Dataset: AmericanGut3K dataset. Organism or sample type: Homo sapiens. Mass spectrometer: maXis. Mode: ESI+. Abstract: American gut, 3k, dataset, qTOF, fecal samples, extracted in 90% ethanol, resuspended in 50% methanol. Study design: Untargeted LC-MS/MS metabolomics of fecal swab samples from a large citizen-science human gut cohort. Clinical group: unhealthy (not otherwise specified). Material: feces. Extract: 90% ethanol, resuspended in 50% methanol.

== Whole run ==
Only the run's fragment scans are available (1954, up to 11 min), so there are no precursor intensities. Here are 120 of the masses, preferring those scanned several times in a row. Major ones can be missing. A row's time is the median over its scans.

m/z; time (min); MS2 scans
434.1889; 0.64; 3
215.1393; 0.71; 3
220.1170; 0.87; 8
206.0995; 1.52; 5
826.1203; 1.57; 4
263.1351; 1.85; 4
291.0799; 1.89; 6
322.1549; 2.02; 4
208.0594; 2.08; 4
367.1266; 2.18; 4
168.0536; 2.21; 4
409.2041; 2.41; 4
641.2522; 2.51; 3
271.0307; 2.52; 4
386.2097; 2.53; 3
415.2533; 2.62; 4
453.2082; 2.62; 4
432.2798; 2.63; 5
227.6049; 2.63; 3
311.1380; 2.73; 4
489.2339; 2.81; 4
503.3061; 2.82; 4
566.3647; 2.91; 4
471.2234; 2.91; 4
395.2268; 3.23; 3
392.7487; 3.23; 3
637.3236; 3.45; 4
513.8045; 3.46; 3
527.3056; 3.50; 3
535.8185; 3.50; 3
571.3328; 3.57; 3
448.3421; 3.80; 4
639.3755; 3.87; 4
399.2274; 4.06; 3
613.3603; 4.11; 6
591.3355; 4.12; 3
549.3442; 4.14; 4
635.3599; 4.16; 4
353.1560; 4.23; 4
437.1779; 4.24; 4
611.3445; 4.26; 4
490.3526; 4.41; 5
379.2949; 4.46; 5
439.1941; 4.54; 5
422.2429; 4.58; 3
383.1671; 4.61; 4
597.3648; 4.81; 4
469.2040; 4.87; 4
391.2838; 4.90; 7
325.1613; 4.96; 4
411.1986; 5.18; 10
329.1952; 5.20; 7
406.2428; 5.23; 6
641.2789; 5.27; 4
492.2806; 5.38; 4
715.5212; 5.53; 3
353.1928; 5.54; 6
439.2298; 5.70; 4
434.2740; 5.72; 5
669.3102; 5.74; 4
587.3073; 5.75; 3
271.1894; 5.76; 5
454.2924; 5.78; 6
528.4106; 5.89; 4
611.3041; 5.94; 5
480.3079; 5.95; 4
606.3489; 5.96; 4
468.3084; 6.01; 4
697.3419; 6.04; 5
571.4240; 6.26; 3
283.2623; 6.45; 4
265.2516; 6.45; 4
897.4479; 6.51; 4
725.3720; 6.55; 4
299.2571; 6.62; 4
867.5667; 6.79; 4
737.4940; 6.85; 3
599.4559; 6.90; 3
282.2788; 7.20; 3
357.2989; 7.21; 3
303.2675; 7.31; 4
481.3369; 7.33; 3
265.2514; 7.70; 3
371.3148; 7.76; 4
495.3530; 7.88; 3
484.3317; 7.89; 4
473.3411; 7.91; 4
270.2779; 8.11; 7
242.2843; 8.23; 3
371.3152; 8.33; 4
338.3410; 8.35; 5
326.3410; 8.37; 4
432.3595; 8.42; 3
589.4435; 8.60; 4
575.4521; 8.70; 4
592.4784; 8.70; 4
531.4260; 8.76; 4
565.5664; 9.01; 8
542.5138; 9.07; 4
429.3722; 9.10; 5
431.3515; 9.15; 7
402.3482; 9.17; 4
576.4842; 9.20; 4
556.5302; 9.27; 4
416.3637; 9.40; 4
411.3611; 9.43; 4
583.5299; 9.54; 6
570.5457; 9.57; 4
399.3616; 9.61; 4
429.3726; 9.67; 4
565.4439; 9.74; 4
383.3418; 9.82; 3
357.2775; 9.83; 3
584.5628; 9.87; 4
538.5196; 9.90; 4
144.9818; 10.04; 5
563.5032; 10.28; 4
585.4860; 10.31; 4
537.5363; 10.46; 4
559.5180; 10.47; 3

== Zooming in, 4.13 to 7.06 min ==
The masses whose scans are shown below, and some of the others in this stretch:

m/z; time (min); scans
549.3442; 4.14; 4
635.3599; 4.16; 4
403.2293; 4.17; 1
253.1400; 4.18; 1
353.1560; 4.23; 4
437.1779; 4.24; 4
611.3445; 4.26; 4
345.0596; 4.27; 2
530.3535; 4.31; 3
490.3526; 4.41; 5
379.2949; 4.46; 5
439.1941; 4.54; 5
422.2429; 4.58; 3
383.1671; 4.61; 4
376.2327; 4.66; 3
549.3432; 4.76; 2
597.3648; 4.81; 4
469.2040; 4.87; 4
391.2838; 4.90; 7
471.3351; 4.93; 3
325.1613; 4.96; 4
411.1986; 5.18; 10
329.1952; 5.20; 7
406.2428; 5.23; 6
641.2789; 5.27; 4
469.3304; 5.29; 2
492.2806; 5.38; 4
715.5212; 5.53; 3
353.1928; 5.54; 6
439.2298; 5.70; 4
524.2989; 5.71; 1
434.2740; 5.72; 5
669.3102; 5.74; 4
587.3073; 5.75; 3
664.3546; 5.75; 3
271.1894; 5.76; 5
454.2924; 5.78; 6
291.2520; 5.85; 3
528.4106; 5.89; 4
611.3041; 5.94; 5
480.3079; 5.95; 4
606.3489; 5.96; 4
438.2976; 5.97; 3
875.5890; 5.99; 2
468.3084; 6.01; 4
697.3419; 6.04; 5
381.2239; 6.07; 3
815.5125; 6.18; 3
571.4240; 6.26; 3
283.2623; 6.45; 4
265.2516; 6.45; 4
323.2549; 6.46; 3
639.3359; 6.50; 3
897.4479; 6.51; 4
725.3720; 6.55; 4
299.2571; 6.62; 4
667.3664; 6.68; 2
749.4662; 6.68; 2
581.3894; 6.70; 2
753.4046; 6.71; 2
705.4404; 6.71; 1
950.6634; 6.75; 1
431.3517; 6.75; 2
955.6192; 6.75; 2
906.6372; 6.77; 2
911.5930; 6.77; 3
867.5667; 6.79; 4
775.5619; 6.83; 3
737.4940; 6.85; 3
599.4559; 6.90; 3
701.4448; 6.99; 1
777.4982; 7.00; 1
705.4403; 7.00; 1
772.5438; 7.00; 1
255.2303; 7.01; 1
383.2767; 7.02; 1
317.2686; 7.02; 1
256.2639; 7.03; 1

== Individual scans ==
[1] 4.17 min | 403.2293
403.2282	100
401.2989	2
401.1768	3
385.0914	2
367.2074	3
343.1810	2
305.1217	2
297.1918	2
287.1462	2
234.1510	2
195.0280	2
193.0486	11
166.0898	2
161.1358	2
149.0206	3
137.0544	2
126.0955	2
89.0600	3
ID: Best ion formula, uncertain: C24H35O3S+. A better scan would help confirm this.

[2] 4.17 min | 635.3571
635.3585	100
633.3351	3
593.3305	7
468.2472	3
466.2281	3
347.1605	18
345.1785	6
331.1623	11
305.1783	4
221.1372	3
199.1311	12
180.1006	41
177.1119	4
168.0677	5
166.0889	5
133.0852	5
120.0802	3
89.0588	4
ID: Best ion formula, uncertain: C29H56NaO13+. Another ion of the same compound would help confirm this.

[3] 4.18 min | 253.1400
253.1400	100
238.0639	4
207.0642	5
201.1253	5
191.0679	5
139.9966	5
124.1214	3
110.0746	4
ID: Best ion formula, uncertain: C12H22NaO4+.

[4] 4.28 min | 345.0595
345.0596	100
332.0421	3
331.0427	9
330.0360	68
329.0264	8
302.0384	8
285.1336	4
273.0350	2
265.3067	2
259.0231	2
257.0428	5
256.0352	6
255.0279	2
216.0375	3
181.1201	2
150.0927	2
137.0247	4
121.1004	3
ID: C17H13O8+; most likely C17H12O8 as [M+H]+. No structure assigned. (p = 0.92).
Peak assignments:
- 345.0596: C17H13O8+ precursor
- 331.0427: C16H11O8+
- 330.0360: C16H10O8+•
- 329.0264: C16H9O8+
- 257.0428: C14H9O5+
Possible structures for C17H12O8 [M+H]+ (probability):
- 5,3',4'-Trihydroxy-3-methoxy-6,7-methylenedioxyflavone, COc1c(-c2ccc(O)c(O)c2)oc2cc3c(c(O)c2c1=O)OCO3, p=48%
- Wharangin, COc1c(-c2ccc(O)c(O)c2)oc2c3c(cc(O)c2c1=O)OCO3, p=6%
- other, p=46%

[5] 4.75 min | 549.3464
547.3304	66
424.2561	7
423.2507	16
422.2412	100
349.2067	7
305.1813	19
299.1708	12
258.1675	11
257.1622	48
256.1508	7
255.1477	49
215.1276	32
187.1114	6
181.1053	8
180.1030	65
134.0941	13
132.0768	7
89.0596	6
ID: Best ion formula, uncertain: C32H45N4O4+. (p = 0.51).
Peak assignments:
- 423.2507: C27H35O4+
- 422.2412: C25H32N3O3+
- 299.1708: C13H23N4O4+
- 257.1622: C16H21N2O+
- 255.1477: C16H19N2O+
- 187.1114: C13H15O+
- 132.0768: C4H10N3O2+

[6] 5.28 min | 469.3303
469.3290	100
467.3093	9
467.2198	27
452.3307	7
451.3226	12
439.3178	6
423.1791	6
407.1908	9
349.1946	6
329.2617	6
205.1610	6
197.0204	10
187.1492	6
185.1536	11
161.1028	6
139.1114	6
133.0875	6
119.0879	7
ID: Best ion formula, uncertain: C30H45O4+. A better scan would help confirm this.

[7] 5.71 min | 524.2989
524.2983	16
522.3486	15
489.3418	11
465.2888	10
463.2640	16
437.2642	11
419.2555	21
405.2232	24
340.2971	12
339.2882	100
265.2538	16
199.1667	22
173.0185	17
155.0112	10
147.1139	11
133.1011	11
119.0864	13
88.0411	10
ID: Composition C24H47NO9P+; not identified further. (p = 0.94).
Peak assignments:
- 524.2983: C24H47NO9P+ precursor
- 437.2642: C21H42O7P+
- 419.2555: C21H40O6P+
- 339.2882: C21H39O3+
- 133.1011: C10H13+

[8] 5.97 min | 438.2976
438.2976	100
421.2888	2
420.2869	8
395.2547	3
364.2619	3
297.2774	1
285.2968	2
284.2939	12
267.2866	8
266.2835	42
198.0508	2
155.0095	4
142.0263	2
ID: C21H44NO6P, [M+H]+: LPE O-16:1 or an isomer (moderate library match).
Peak assignments:
- 438.2976: C21H45NO6P+ precursor
- 420.2869: C21H43NO5P+
- 364.2619: C18H39NO4P+
- 284.2939: C18H38NO+
- 266.2835: C18H36N+
- 198.0508: C5H13NO5P+
- 155.0095: C3H8O5P+
- 142.0263: C2H9NO4P+

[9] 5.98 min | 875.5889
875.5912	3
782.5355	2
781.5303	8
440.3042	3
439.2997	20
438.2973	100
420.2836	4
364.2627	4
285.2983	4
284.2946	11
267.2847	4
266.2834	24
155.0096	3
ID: Appears at about the same time as scan 8, and together they fit one molecule, C21H44NO6P, as [M+H]+ there and [2M+H]+ here. So this ion is probably C42H89N2O12P2+.
Peak assignments:
- 875.5912: C42H89N2O12P2+ precursor
- 284.2946: C18H38NO+
- 266.2834: C18H36N+

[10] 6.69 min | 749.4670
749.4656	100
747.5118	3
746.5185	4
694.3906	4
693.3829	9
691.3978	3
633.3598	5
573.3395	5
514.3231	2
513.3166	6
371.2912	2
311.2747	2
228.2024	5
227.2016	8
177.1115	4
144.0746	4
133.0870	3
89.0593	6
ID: Composition C36H70NaO14+; not identified further. Another ion of the same compound would help confirm this.

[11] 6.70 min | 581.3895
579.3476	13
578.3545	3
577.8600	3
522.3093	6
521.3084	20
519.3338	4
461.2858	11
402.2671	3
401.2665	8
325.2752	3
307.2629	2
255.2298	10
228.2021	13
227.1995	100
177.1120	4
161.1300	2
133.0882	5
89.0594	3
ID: [M+H]+ of C29H56O11; a weak lead is CCCCCCCCCCCC(=O)OCCOCCOCCOCCOCCOCCOCCOCCC(=O)O or something close to it. (p = 0.51).
Peak assignments:
- 255.2298: C16H31O2+
- 227.1995: C14H27O2+
- 177.1120: C8H17O4+
Possible structures for C29H56O11 [M+H]+ (probability):
- CCCCCCCCCCCC(=O)OCCOCCOCCOCCOCCOCCOCCOCCC(=O)O, p=35%
- CCCCCCCCCCCC(=O)OCCOCCOCCOCCOCCOCCOCCOCC(=O)OC, p=14%
- other, p=51%

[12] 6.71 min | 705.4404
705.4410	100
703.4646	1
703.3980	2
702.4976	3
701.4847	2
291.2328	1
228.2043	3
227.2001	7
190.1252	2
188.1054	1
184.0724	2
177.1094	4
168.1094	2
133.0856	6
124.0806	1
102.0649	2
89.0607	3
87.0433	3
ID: Best ion formula, uncertain: C34H66NaO13+. A better scan would help confirm this.

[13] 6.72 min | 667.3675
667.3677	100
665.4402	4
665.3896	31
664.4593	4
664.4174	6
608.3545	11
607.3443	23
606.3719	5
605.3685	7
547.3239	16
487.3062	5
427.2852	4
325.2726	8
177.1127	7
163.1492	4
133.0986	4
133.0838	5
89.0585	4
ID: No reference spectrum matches. Formula: undetermined. Losses from the precursor: C2H4O2 to 607.3443, C6H12O6 to 487.3062. Low-mass fragments fit 89.0585 C4H9O2+.

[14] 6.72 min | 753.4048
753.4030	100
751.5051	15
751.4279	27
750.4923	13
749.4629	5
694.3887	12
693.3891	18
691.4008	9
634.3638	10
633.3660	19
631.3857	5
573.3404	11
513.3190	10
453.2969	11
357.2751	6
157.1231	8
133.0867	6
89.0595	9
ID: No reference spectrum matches. Formula: undetermined. Losses from the precursor: C6H12O6 to 573.3404. Low-mass fragments fit 89.0595 C4H9O2+. Commonly read as 89.0595 (polyethylene glycol unit), though other structures fit.

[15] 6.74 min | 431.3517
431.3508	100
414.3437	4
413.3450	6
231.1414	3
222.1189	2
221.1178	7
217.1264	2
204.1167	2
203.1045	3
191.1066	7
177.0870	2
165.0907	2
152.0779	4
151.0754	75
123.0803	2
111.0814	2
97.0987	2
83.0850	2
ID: Composition C28H47O3+; not identified further. A better scan would help confirm this. (p = 0.91).
Peak assignments:
- 431.3508: C28H47O3+ precursor
- 191.1066: C12H15O2+
- 151.0754: C9H11O2+

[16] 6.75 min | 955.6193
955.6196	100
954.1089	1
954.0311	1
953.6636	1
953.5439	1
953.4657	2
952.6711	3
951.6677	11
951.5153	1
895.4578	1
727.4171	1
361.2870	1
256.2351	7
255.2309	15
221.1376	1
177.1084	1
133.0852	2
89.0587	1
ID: Composition C46H92NaO18+; not identified further. Another ion of the same compound would help confirm this.

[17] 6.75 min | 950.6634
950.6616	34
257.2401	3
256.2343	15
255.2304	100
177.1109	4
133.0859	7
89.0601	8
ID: Likely CCCCCCCCCCCCCC(=O)OCCOCCOCCOCCOCCOCCOCCOCCOCCOCCOCCOCCOCCOCCOCCOCCO or a close isomer (C46H92O18, [M+NH4]+). (p = 0.73).
Peak assignments:
- 950.6616: C46H96NO18+ precursor
- 255.2304: C16H31O2+
- 177.1109: C8H17O4+
- 133.0859: C6H13O3+
- 89.0601: C4H9O2+

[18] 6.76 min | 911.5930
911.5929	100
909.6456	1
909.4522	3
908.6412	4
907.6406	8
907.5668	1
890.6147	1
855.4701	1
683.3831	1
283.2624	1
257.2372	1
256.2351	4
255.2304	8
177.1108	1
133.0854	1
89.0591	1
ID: Likely CCCCCCCCCCCCCC(=O)OCCOCCOCCOCCOCCOCCOCCOCCOCCOCCOCCOCCOCCOCCOCCO or a close isomer (C44H88O17, [M+Na]+).

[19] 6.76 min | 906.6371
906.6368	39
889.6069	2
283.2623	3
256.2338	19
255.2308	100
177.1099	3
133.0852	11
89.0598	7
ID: Appears at about the same time as scan 18, and the two masses fit one molecule, C44H88O17, as [M+Na]+ there and [M+NH4]+ here. Likely CCCCCCCCCCCCCC(=O)OCCOCCOCCOCCOCCOCCOCCOCCOCCOCCOCCOCCOCCOCCOCCO or a close isomer (C44H88O17, [M+NH4]+). (p = 0.78).
Peak assignments:
- 906.6368: C44H92NO17+ precursor
- 255.2308: C16H31O2+
- 133.0852: C6H13O3+
- 89.0598: C4H9O2+

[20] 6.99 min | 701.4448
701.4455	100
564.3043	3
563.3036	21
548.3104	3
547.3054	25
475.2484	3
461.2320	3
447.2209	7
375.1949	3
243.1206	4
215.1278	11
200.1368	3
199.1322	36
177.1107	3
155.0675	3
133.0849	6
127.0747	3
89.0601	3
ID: Best ion formula, uncertain: C35H66NaO12+. Another ion of the same compound would help confirm this. (p = 0.72).
Peak assignments:
- 701.4455: C35H66NaO12+ precursor
- 461.2320: C20H38NaO10+
- 215.1278: C11H19O4+
- 199.1322: C11H19O3+
- 177.1107: C8H17O4+
- 155.0675: C6H12NaO3+
- 133.0849: C6H13O3+
- 127.0747: C7H11O2+
- 89.0601: C4H9O2+

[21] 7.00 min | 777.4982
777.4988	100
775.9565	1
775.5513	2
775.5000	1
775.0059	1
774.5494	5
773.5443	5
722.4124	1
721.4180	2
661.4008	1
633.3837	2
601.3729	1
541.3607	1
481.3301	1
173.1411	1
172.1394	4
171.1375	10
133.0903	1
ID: Best ion formula, uncertain: C38H74NaO14+.

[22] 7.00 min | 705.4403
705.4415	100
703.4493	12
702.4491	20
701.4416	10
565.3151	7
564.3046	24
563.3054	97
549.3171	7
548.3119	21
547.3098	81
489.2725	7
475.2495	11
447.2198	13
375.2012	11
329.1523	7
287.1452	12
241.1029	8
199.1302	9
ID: C34H66NaO13+; most likely C34H66O13 as [M+Na]+. No structure assigned.

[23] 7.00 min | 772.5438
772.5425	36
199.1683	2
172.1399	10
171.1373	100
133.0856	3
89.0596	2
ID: Likely CCCCCCCC(=O)OCCOCCOCCOCCOCCOCCOCCOCCOCCOCCOCCOC(=O)CCCCCCC (C38H74O14, [M+NH4]+). (p = 0.72). Class: Glycerolipids.
Peak assignments:
- 772.5425: C38H78NO14+ precursor
- 171.1373: C10H19O2+ (piece *CCOC(=O)CCCCCCC)
Possible structures for C38H74O14 [M+NH4]+ (probability):
- CCCCCCCC(=O)OCCOCCOCCOCCOCCOCCOCCOCCOCCOCCOCCOC(=O)CCCCCCC, p=72%
- CCCCCCCC(=O)OCCOCCOCCOCCOCCOCCOCCOCCOCCOCCOCCOC(=O)C(CC)CCCC, p=6%
- CCCCC(CC)C(=O)OCCOCCOCCOCCOCCOCCOCCOCCOCCOCCOCCOC(=O)C(CC)CCCC, p=4%
- other, p=18%

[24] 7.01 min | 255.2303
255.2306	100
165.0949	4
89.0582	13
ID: Best ion formula, uncertain: C16H31O2+. A better scan would help confirm this. (p = 0.86)

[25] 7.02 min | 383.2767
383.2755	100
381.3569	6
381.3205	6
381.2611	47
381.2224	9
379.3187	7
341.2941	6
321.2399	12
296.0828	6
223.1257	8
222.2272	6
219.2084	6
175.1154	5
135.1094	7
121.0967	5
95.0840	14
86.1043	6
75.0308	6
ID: Best ion formula, uncertain: C22H39O5+. A better scan would help confirm this.

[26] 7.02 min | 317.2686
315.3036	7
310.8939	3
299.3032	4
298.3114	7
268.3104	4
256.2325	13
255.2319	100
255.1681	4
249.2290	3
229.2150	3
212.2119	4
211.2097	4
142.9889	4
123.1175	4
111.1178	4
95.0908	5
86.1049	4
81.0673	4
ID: Likely 2-(2-hydroxyethoxy)ethyl tetradecanoate, CCCCCCCCCCCCCC(=O)OCCOCCO or a close isomer (C18H36O4, [M+H]+). A better scan would help confirm this. (p = 0.70).
Peak assignments:
- 255.2319: C16H31O2+

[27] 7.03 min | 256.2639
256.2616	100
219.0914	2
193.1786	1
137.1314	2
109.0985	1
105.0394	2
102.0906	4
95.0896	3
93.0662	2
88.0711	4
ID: [M+H]+ of C16H33NO; a weak lead is Palmitamide, CCCCCCCCCCCCCCCC(N)=O or something close to it.

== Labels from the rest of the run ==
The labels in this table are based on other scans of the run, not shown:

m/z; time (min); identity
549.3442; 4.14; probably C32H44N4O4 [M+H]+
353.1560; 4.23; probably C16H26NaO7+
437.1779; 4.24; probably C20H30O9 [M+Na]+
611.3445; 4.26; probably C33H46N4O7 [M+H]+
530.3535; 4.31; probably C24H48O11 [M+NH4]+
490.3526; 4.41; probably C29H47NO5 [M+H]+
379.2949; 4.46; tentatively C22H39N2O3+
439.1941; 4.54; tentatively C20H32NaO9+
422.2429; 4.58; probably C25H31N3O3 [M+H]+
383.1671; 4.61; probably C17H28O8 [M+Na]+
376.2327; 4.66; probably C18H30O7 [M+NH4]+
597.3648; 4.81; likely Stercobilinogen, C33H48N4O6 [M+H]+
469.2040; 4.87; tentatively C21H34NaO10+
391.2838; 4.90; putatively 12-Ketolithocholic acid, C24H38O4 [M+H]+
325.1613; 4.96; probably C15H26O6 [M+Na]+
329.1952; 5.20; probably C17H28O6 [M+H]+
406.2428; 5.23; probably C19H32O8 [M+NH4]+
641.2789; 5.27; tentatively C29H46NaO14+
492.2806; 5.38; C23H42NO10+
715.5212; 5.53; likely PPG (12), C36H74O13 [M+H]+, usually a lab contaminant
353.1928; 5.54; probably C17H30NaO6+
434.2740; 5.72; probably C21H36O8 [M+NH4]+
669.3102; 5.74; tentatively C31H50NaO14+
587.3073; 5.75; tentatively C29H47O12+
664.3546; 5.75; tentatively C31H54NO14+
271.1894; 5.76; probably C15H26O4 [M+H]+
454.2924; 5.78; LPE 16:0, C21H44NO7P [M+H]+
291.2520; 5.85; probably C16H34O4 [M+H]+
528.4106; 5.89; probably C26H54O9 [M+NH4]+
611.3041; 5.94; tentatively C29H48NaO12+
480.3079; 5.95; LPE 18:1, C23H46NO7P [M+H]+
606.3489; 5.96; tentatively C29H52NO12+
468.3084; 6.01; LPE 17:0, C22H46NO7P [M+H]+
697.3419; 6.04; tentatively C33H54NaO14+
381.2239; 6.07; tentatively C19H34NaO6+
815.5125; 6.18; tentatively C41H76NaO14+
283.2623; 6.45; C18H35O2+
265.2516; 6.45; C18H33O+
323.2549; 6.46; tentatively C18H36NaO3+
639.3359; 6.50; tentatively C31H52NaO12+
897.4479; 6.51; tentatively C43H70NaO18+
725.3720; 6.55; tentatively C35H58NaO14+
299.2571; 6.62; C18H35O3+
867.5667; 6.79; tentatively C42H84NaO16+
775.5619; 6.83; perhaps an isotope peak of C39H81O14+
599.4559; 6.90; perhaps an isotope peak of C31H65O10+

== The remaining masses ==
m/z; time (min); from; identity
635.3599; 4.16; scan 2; tentatively C29H56NaO13+, in a PEG-type series, so probably a contaminant
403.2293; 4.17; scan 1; tentatively C24H35O3S+
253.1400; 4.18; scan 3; tentatively C12H22NaO4+
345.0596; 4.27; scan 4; probably C17H12O8 [M+H]+
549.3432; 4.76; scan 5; tentatively C32H45N4O4+
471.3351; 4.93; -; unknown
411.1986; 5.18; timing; probably [M+Na]+ of the molecule that gives 406.2428 (C19H32O8)
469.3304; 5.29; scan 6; tentatively C30H45O4+
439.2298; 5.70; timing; probably [M+Na]+ of the molecule that gives 434.2740 (C21H36O8)
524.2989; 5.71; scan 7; C24H47NO9P+
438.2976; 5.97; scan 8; tentatively LPE O-16:1 or an isomer, C21H44NO6P [M+H]+
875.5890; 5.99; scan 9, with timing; probably [2M+H]+ of the molecule that gives 438.2976 (tentatively LPE O-16:1 or an isomer)
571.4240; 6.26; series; likely an ethoxylated polymer, one of a series with steps of C2H4O
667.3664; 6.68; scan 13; unknown
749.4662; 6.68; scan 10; probably C36H70NaO14+
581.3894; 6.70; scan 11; tentatively CCCCCCCCCCCC(=O)OCCOCCOCCOCCOCCOCCOCCOCCC(=O)O or an isomer, C29H56O11 [M+H]+, usually a lab contaminant
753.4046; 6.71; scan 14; unknown
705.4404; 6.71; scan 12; tentatively C34H66NaO13+
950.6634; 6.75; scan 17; likely CCCCCCCCCCCCCC(=O)OCCOCCOCCOCCOCCOCCOCCOCCOCCOCCOCCOCCOCCOCCOCCOCCO or an isomer, C46H92O18 [M+NH4]+, usually a lab contaminant
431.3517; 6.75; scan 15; probably C28H47O3+
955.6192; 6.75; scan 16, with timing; probably [M+Na]+ of the molecule that gives 950.6634 (C46H92O18), usually a lab contaminant
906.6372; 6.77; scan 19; likely CCCCCCCCCCCCCC(=O)OCCOCCOCCOCCOCCOCCOCCOCCOCCOCCOCCOCCOCCOCCOCCO or an isomer, C44H88O17 [M+NH4]+, usually a lab contaminant
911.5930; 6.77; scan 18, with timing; probably [M+Na]+ of the molecule that gives 906.6372 (C44H88O17), usually a lab contaminant
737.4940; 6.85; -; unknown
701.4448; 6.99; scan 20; tentatively C35H66NaO12+
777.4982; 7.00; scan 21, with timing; probably [M+Na]+ of the molecule that gives 772.5438 (C38H74O14), usually a lab contaminant
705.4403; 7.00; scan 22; probably C34H66O13 [M+Na]+
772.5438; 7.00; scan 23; likely CCCCCCCC(=O)OCCOCCOCCOCCOCCOCCOCCOCCOCCOCCOCCOC(=O)CCCCCCC, C38H74O14 [M+NH4]+, usually a lab contaminant
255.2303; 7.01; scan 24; tentatively C16H31O2+
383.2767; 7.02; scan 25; tentatively C22H39O5+
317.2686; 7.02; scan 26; likely 2-(2-hydroxyethoxy)ethyl tetradecanoate or an isomer, C18H36O4 [M+H]+, usually a lab contaminant
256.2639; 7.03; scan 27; tentatively Palmitamide or an isomer, C16H33NO [M+H]+, usually a lab contaminant

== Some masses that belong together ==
- At 5.23 min, 2 masses probably come from one molecule, C19H32O8: 406.2428 [M+NH4]+ and 411.1986 [M+Na]+.
- At 5.72 min, 2 masses probably come from one molecule, C21H36O8: 434.2740 [M+NH4]+ and 439.2298 [M+Na]+.
- At 5.97 min, 2 masses probably come from one molecule, tentatively LPE O-16:1 or an isomer (C21H44NO6P): 438.2976 [M+H]+ and 875.5890 [2M+H]+.
- At 6.75 min, 2 masses probably come from one molecule, likely CCCCCCCCCCCCCC(=O)OCCOCCOCCOCCOCCOCCOCCOCCOCCOCCOCCOCCOCCOCCOCCOCCO or an isomer (C46H92O18), usually a lab contaminant: 950.6634 [M+NH4]+ and 955.6192 [M+Na]+.
- At 6.77 min, 2 masses probably come from one molecule, likely CCCCCCCCCCCCCC(=O)OCCOCCOCCOCCOCCOCCOCCOCCOCCOCCOCCOCCOCCOCCOCCO or an isomer (C44H88O17), usually a lab contaminant: 906.6372 [M+NH4]+ and 911.5930 [M+Na]+.
- At 7.00 min, 2 masses probably come from one molecule, likely CCCCCCCC(=O)OCCOCCOCCOCCOCCOCCOCCOCCOCCOCCOCCOC(=O)CCCCCCC (C38H74O14), usually a lab contaminant: 772.5438 [M+NH4]+ and 777.4982 [M+Na]+.